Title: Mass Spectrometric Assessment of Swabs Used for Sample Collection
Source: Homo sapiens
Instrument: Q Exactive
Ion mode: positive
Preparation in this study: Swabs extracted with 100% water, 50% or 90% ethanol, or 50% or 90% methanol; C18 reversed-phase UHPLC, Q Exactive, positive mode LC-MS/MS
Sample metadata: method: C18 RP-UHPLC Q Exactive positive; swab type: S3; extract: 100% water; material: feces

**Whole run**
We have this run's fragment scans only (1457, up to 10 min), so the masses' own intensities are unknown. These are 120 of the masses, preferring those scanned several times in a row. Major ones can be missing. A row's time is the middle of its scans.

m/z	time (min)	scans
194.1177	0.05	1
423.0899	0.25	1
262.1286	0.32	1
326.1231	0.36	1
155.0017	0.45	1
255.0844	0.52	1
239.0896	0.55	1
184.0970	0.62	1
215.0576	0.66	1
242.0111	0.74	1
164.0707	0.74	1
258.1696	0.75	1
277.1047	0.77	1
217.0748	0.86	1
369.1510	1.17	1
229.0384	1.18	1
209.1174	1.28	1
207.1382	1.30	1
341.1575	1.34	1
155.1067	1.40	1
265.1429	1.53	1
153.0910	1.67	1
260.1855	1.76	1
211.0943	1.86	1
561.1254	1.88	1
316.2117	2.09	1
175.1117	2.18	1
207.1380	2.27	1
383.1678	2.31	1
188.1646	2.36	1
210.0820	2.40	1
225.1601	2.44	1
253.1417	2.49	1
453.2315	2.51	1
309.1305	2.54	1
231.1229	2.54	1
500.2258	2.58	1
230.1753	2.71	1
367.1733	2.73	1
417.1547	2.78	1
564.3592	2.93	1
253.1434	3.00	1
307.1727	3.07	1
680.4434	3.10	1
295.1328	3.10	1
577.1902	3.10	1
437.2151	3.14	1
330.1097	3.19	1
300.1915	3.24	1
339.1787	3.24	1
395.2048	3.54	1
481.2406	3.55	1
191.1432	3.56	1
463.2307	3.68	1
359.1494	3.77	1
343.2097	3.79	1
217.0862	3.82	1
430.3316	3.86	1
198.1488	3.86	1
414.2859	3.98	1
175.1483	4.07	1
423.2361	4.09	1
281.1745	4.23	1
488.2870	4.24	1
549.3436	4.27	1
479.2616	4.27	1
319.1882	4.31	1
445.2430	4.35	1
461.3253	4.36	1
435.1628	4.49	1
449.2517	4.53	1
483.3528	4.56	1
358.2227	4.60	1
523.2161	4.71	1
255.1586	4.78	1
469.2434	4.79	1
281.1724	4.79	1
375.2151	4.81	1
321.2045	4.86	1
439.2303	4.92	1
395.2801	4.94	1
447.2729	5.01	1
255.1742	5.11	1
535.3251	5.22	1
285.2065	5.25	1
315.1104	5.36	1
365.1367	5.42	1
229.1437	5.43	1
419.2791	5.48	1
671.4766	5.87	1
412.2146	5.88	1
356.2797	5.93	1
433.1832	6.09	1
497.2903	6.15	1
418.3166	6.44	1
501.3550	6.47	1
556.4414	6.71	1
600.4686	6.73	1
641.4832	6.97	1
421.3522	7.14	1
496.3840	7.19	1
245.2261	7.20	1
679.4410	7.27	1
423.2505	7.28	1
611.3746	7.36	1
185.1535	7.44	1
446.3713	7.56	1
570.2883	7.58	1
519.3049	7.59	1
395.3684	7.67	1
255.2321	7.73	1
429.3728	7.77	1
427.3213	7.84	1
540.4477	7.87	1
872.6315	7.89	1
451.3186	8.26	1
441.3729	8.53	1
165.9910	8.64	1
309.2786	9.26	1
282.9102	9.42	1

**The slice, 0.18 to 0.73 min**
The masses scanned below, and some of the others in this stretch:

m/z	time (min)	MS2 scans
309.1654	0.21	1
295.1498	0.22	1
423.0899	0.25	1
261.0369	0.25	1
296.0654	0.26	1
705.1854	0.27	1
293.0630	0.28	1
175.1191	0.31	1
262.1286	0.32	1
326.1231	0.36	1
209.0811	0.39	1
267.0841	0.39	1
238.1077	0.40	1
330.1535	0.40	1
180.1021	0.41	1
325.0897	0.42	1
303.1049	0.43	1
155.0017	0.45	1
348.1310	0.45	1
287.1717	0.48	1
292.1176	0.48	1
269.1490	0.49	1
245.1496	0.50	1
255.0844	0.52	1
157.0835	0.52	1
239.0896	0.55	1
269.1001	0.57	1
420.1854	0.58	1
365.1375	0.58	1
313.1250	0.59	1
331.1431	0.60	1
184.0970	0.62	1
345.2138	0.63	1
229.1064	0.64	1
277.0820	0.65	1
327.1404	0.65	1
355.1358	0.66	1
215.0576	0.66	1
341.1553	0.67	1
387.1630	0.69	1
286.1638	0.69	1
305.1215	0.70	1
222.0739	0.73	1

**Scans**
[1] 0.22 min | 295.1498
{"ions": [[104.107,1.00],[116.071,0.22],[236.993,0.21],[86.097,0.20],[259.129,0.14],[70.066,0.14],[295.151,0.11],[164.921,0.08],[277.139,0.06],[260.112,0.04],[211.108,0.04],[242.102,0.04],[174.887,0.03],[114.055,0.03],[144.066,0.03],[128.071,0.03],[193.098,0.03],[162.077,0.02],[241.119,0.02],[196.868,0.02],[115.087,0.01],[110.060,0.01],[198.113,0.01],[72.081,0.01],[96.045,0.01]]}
Ion formula probably C11H23N2O7+. The call may need more than this one scan. Estimated probability 0.77.
Peak formulas, by exact mass:
- 295.151: C11H23N2O7+ (precursor)
- 277.139: C11H21N2O6+ (loss of H2O)
- 259.129: C11H19N2O5+ (loss of 2 H2O)
- 116.071: C5H10NO2+ (loss of C6H13NO5)
- 104.107: C5H14NO+ (loss of C6H9NO6)
- 86.097: C5H12N+
- 70.066: C4H8N+

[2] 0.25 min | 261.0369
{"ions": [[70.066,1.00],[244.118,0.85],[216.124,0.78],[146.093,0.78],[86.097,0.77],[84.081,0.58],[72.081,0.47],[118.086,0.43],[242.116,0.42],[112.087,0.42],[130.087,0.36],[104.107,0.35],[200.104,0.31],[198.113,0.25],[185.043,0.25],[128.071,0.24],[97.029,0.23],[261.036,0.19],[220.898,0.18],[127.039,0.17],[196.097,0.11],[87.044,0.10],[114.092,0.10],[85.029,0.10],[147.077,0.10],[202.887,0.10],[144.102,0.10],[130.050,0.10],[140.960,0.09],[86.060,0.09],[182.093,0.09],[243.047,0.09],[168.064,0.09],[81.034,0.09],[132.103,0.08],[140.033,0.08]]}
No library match. No confident formula. By mass alone: 130.050 C5H8NO3+, 128.071 C6H10NO2+, 127.039 C6H7O3+, 112.087 C5H10N3+, 97.029 C5H5O2+, 87.044 C4H7O2+, 86.060 C4H8NO+, 85.029 C4H5O2+, 84.081 C5H10N+, 81.034 C5H5O+, 70.066 C4H8N+.

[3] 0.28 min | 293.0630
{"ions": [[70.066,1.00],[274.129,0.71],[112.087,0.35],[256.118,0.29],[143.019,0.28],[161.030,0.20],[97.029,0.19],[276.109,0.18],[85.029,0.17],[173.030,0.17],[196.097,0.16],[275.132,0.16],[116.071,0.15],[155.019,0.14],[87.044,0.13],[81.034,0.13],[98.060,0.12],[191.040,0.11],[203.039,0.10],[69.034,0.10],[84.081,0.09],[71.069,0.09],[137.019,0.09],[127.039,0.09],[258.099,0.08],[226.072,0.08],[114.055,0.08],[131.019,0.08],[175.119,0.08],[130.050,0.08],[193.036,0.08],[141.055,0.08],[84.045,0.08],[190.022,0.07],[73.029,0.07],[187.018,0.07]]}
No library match. No confident formula. By mass alone: 141.055 C7H9O3+, 130.050 C5H8NO3+, 127.039 C6H7O3+, 116.071 C5H10NO2+, 114.055 C5H8NO2+, 112.087 C5H10N3+, 98.060 C5H8NO+, 97.029 C5H5O2+, 87.044 C4H7O2+, 85.029 C4H5O2+, 84.081 C5H10N+, 84.045 C4H6NO+, 81.034 C5H5O+, 73.029 C3H5O2+, 70.066 C4H8N+, 69.034 C4H5O+.

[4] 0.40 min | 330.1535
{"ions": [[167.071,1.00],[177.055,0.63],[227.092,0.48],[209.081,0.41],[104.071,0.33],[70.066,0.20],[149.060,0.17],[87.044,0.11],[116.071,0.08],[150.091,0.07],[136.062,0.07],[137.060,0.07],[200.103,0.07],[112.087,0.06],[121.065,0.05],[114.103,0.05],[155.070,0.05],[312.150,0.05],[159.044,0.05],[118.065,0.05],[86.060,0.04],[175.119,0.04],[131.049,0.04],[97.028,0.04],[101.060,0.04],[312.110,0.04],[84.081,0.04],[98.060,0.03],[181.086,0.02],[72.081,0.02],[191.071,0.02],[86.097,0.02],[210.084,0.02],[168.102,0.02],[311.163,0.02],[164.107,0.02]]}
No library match. Ranked ion formulas (unconfirmed): C15H24NO7+ 0.20. By mass alone: 155.070 C8H11O3+, 150.091 C9H12NO+, 136.062 C5H6N5+, 121.065 C8H9O+, 116.071 C5H10NO2+, 114.103 C5H12N3+, 112.087 C5H10N3+, 104.071 C4H10NO2+, 87.044 C4H7O2+, 70.066 C4H8N+.

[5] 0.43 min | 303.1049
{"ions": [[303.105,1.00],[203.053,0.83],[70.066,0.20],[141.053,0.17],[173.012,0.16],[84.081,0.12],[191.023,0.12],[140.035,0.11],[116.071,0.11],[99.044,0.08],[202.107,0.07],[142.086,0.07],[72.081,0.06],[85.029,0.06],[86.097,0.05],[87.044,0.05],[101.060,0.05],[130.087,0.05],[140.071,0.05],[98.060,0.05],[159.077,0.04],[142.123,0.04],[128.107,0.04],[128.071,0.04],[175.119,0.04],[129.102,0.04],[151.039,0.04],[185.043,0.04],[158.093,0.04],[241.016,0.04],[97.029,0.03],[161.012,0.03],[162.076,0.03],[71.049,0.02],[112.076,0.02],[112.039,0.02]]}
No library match. No confident formula. Neutral losses: C6H10O5 to 141.053. By mass alone: 159.077 C6H11N2O3+, 142.086 C7H12NO2+, 140.071 C7H10NO2+, 140.035 C6H6NO3+, 130.087 C6H12NO2+, 128.107 C7H14NO+, 128.071 C6H10NO2+, 116.071 C5H10NO2+, 101.060 C5H9O2+, 99.044 C5H7O2+, 98.060 C5H8NO+, 87.044 C4H7O2+, 86.097 C5H12N+, 85.029 C4H5O2+, 84.081 C5H10N+, 72.081 C4H10N+, 70.066 C4H8N+.

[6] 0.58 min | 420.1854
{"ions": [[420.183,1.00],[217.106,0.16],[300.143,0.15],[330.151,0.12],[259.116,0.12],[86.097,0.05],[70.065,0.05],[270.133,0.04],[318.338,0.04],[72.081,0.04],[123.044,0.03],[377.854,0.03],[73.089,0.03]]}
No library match. No confident formula. Neutral losses: C8H13NO5 to 217.106. By mass alone: 123.044 C7H7O2+, 86.097 C5H12N+, 72.081 C4H10N+, 70.065 C4H8N+.

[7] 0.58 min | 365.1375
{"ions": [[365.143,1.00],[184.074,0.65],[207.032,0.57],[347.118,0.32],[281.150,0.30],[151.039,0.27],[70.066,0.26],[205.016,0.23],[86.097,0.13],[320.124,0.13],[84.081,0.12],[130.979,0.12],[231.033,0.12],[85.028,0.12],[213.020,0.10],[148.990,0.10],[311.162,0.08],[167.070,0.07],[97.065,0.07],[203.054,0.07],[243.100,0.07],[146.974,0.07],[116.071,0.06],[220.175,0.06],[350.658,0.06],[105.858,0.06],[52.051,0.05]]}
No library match. No confident formula. By mass alone: 116.071 C5H10NO2+, 97.065 C6H9O+, 86.097 C5H12N+, 85.028 C4H5O2+, 84.081 C5H10N+, 70.066 C4H8N+.

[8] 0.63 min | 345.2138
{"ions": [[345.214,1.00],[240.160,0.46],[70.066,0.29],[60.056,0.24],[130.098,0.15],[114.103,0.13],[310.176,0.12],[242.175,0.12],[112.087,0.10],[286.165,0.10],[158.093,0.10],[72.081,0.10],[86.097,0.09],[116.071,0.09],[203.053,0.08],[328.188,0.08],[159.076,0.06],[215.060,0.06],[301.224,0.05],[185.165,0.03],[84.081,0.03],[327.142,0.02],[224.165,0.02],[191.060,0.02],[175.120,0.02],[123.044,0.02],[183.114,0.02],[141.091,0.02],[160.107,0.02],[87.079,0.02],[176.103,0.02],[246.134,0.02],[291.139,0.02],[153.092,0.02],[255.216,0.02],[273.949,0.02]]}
Ion formula probably C15H29N4O5+. This scan alone may not settle the call. Estimated probability 0.66.
Ranked candidates for C15H28N4O5 [M+H]+:
- Gln-Val-Val, CC(C)C(NC(=O)C(NC(=O)C(N)CCC(N)=O)C(C)C)C(=O)O, p=24%
- not listed, p=76%
Peak formulas, by exact mass:
- 345.214: C15H29N4O5+ (precursor)
- 328.188: C15H26N3O5+ (loss of NH3)
- 310.176: C15H24N3O4+ (loss of H2O + NH3)
- 301.224: C14H29N4O3+ (loss of CO2)
- 286.165: C14H24NO5+ (loss of CH5N3)
- 242.175: C13H24NO3+ (loss of C2H5N3O2)
- 240.160: C13H22NO3+ (loss of C2H7N3O2)
- 224.165: C13H22NO2+ (loss of C2H7N3O3)
- 203.053: C6H9N3O5+•
- 185.165: C10H21N2O+ (loss of C5H8N2O4)
- 183.114: C9H15N2O2+ (loss of C6H14N2O3)
- 160.107: C6H14N3O2+ (loss of C9H15NO3)
- 159.076: C6H11N2O3+ (loss of C9H18N2O2)
- 158.093: C6H12N3O2+ (loss of C9H17NO3)
- 141.091: C8H13O2+
- 130.098: C5H12N3O+
- 123.044: C7H7O2+
- 116.071: C5H10NO2+
- 114.103: C5H12N3+
- 112.087: C5H10N3+
- 86.097: C5H12N+
- 84.081: C5H10N+
- 72.081: C4H10N+
- 70.066: C4H8N+

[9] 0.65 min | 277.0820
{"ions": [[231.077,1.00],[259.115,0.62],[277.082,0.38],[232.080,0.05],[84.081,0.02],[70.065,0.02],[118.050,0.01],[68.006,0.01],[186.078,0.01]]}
Ion formula probably C13H13N2O5+. Estimated probability 0.66.
Peak formulas, by exact mass:
- 277.082: C13H13N2O5+ (precursor)
- 231.077: C12H11N2O3+ (loss of CH2O2)

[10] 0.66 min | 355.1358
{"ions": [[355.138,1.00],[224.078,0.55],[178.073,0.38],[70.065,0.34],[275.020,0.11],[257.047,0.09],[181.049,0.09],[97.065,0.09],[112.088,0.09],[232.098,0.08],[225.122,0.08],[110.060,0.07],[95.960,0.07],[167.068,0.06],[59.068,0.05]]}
The ion at 178.073 would be the monomer if this is a proton-bound dimer. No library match. No confident formula. By mass alone: 110.060 C6H8NO+, 97.065 C6H9O+, 70.065 C4H8N+.

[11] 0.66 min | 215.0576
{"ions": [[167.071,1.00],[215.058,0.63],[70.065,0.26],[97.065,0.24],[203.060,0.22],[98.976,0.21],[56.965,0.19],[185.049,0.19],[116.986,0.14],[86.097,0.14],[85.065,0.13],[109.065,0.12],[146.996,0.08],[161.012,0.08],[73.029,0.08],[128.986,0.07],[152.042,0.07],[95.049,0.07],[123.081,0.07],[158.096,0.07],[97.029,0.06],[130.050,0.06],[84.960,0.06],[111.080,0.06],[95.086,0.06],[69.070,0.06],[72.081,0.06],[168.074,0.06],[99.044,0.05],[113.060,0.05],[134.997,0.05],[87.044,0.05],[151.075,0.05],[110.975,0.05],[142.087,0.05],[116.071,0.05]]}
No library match. No confident formula. Neutral losses: CH2O to 185.049. By mass alone: 123.081 C8H11O+, 113.060 C6H9O2+, 111.080 C7H11O+, 109.065 C7H9O+, 99.044 C5H7O2+, 97.065 C6H9O+, 97.029 C5H5O2+, 95.086 C7H11+, 95.049 C6H7O+, 87.044 C4H7O2+, 85.065 C5H9O+, 73.029 C3H5O2+, 72.081 C4H10N+, 70.065 C4H8N+, 69.070 C5H9+.

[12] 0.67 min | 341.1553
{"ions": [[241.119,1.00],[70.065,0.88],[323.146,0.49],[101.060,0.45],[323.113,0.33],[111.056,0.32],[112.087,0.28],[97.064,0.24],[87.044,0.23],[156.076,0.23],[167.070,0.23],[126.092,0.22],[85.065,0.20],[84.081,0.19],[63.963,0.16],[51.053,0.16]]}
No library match. Ranked ion formulas (unconfirmed): C12H25N2O9+ 0.90. If right, neutral C12H24N2O9, [M+H]+. Under C12H25N2O9+: assigned ions: 323.146 C12H23N2O8+, 241.119 C11H17N2O4+, 167.070 C9H11O3+, 126.092 C7H12NO+, 111.056 C5H7N2O+, 101.060 C5H9O2+, 97.064 C6H9O+, 87.044 C4H7O2+, 85.065 C5H9O+, 84.081 C5H10N+, 70.065 C4H8N+.

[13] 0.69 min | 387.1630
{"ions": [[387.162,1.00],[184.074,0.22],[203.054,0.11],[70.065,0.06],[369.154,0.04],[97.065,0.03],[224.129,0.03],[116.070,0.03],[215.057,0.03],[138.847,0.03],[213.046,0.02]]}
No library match. No confident formula. Neutral losses: H2O to 369.154. By mass alone: 116.070 C5H10NO2+, 97.065 C6H9O+, 70.065 C4H8N+.

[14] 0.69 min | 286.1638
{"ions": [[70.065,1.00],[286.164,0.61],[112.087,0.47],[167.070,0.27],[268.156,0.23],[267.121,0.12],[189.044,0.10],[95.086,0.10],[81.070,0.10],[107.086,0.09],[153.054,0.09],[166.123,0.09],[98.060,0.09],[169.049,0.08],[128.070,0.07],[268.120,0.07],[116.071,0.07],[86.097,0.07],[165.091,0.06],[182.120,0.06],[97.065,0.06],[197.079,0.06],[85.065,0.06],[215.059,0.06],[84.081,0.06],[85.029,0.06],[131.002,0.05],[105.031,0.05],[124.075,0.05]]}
Ion formula probably C14H24NO5+. This scan alone may not settle the call. Estimated probability 0.71.
Peak formulas, by exact mass:
- 286.164: C14H24NO5+ (precursor)
- 268.156: C14H22NO4+ (loss of H2O)
- 169.049: C8H9O4+ (loss of C6H15NO)
- 167.070: C9H11O3+ (loss of C5H13NO2)
- 166.123: C10H16NO+ (loss of C4H8O4)
- 165.091: C10H13O2+ (loss of C4H11NO3)
- 153.054: C8H9O3+ (loss of C6H15NO2)
- 128.070: C6H10NO2+ (loss of C8H14O3)
- 124.075: C7H10NO+ (loss of C7H14O4)
- 116.071: C5H10NO2+ (loss of C9H14O3)
- 107.086: C8H11+ (loss of C6H13NO5)
- 98.060: C5H8NO+ (loss of C9H16O4)
- 97.065: C6H9O+ (loss of C8H15NO4)
- 95.086: C7H11+ (loss of C7H13NO5)
- 86.097: C5H12N+
- 85.065: C5H9O+
- 85.029: C4H5O2+
- 84.081: C5H10N+
- 81.070: C6H9+
- 70.065: C4H8N+

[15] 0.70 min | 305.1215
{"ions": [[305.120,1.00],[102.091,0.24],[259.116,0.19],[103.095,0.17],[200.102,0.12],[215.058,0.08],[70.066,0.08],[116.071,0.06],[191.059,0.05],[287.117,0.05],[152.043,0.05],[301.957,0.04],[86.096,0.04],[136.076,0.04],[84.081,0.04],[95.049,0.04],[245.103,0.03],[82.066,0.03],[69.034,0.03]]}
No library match. No confident formula. Neutral losses: CH2O2 to 259.116. By mass alone: 136.076 C8H10NO+, 116.071 C5H10NO2+, 102.091 C5H12NO+, 86.096 C5H12N+, 84.081 C5H10N+, 82.066 C5H8N+, 70.066 C4H8N+, 69.034 C4H5O+.

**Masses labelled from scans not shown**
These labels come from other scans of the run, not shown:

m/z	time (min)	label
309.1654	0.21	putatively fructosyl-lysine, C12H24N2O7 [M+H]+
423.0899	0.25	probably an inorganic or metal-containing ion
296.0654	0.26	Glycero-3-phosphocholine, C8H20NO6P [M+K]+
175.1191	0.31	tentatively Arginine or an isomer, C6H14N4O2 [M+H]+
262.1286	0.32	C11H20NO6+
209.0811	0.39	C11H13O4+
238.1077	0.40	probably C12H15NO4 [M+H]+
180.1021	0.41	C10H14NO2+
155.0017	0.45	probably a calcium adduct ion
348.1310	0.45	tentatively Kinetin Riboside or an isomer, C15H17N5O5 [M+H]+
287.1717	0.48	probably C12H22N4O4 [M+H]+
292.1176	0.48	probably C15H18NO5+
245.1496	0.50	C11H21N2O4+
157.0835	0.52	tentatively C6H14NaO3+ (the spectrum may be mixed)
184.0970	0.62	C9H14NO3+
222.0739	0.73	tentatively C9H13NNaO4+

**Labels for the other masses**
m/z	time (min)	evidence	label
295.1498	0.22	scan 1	tentatively C11H23N2O7+
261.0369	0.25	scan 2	no label
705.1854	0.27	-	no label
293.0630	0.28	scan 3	no label
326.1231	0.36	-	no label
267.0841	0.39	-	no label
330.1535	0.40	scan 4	no label
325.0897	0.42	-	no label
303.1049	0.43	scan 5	no label
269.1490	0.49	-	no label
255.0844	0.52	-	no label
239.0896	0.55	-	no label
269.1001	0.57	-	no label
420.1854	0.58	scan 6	no label
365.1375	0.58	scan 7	no label
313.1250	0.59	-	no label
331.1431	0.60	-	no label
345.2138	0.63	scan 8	tentatively C15H29N4O5+
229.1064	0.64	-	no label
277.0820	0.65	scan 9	tentatively C13H13N2O5+
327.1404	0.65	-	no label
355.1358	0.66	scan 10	no label
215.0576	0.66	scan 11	no label
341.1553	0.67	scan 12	no label
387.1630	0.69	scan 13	no label
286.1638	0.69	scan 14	tentatively C14H24NO5+
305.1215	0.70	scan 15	no label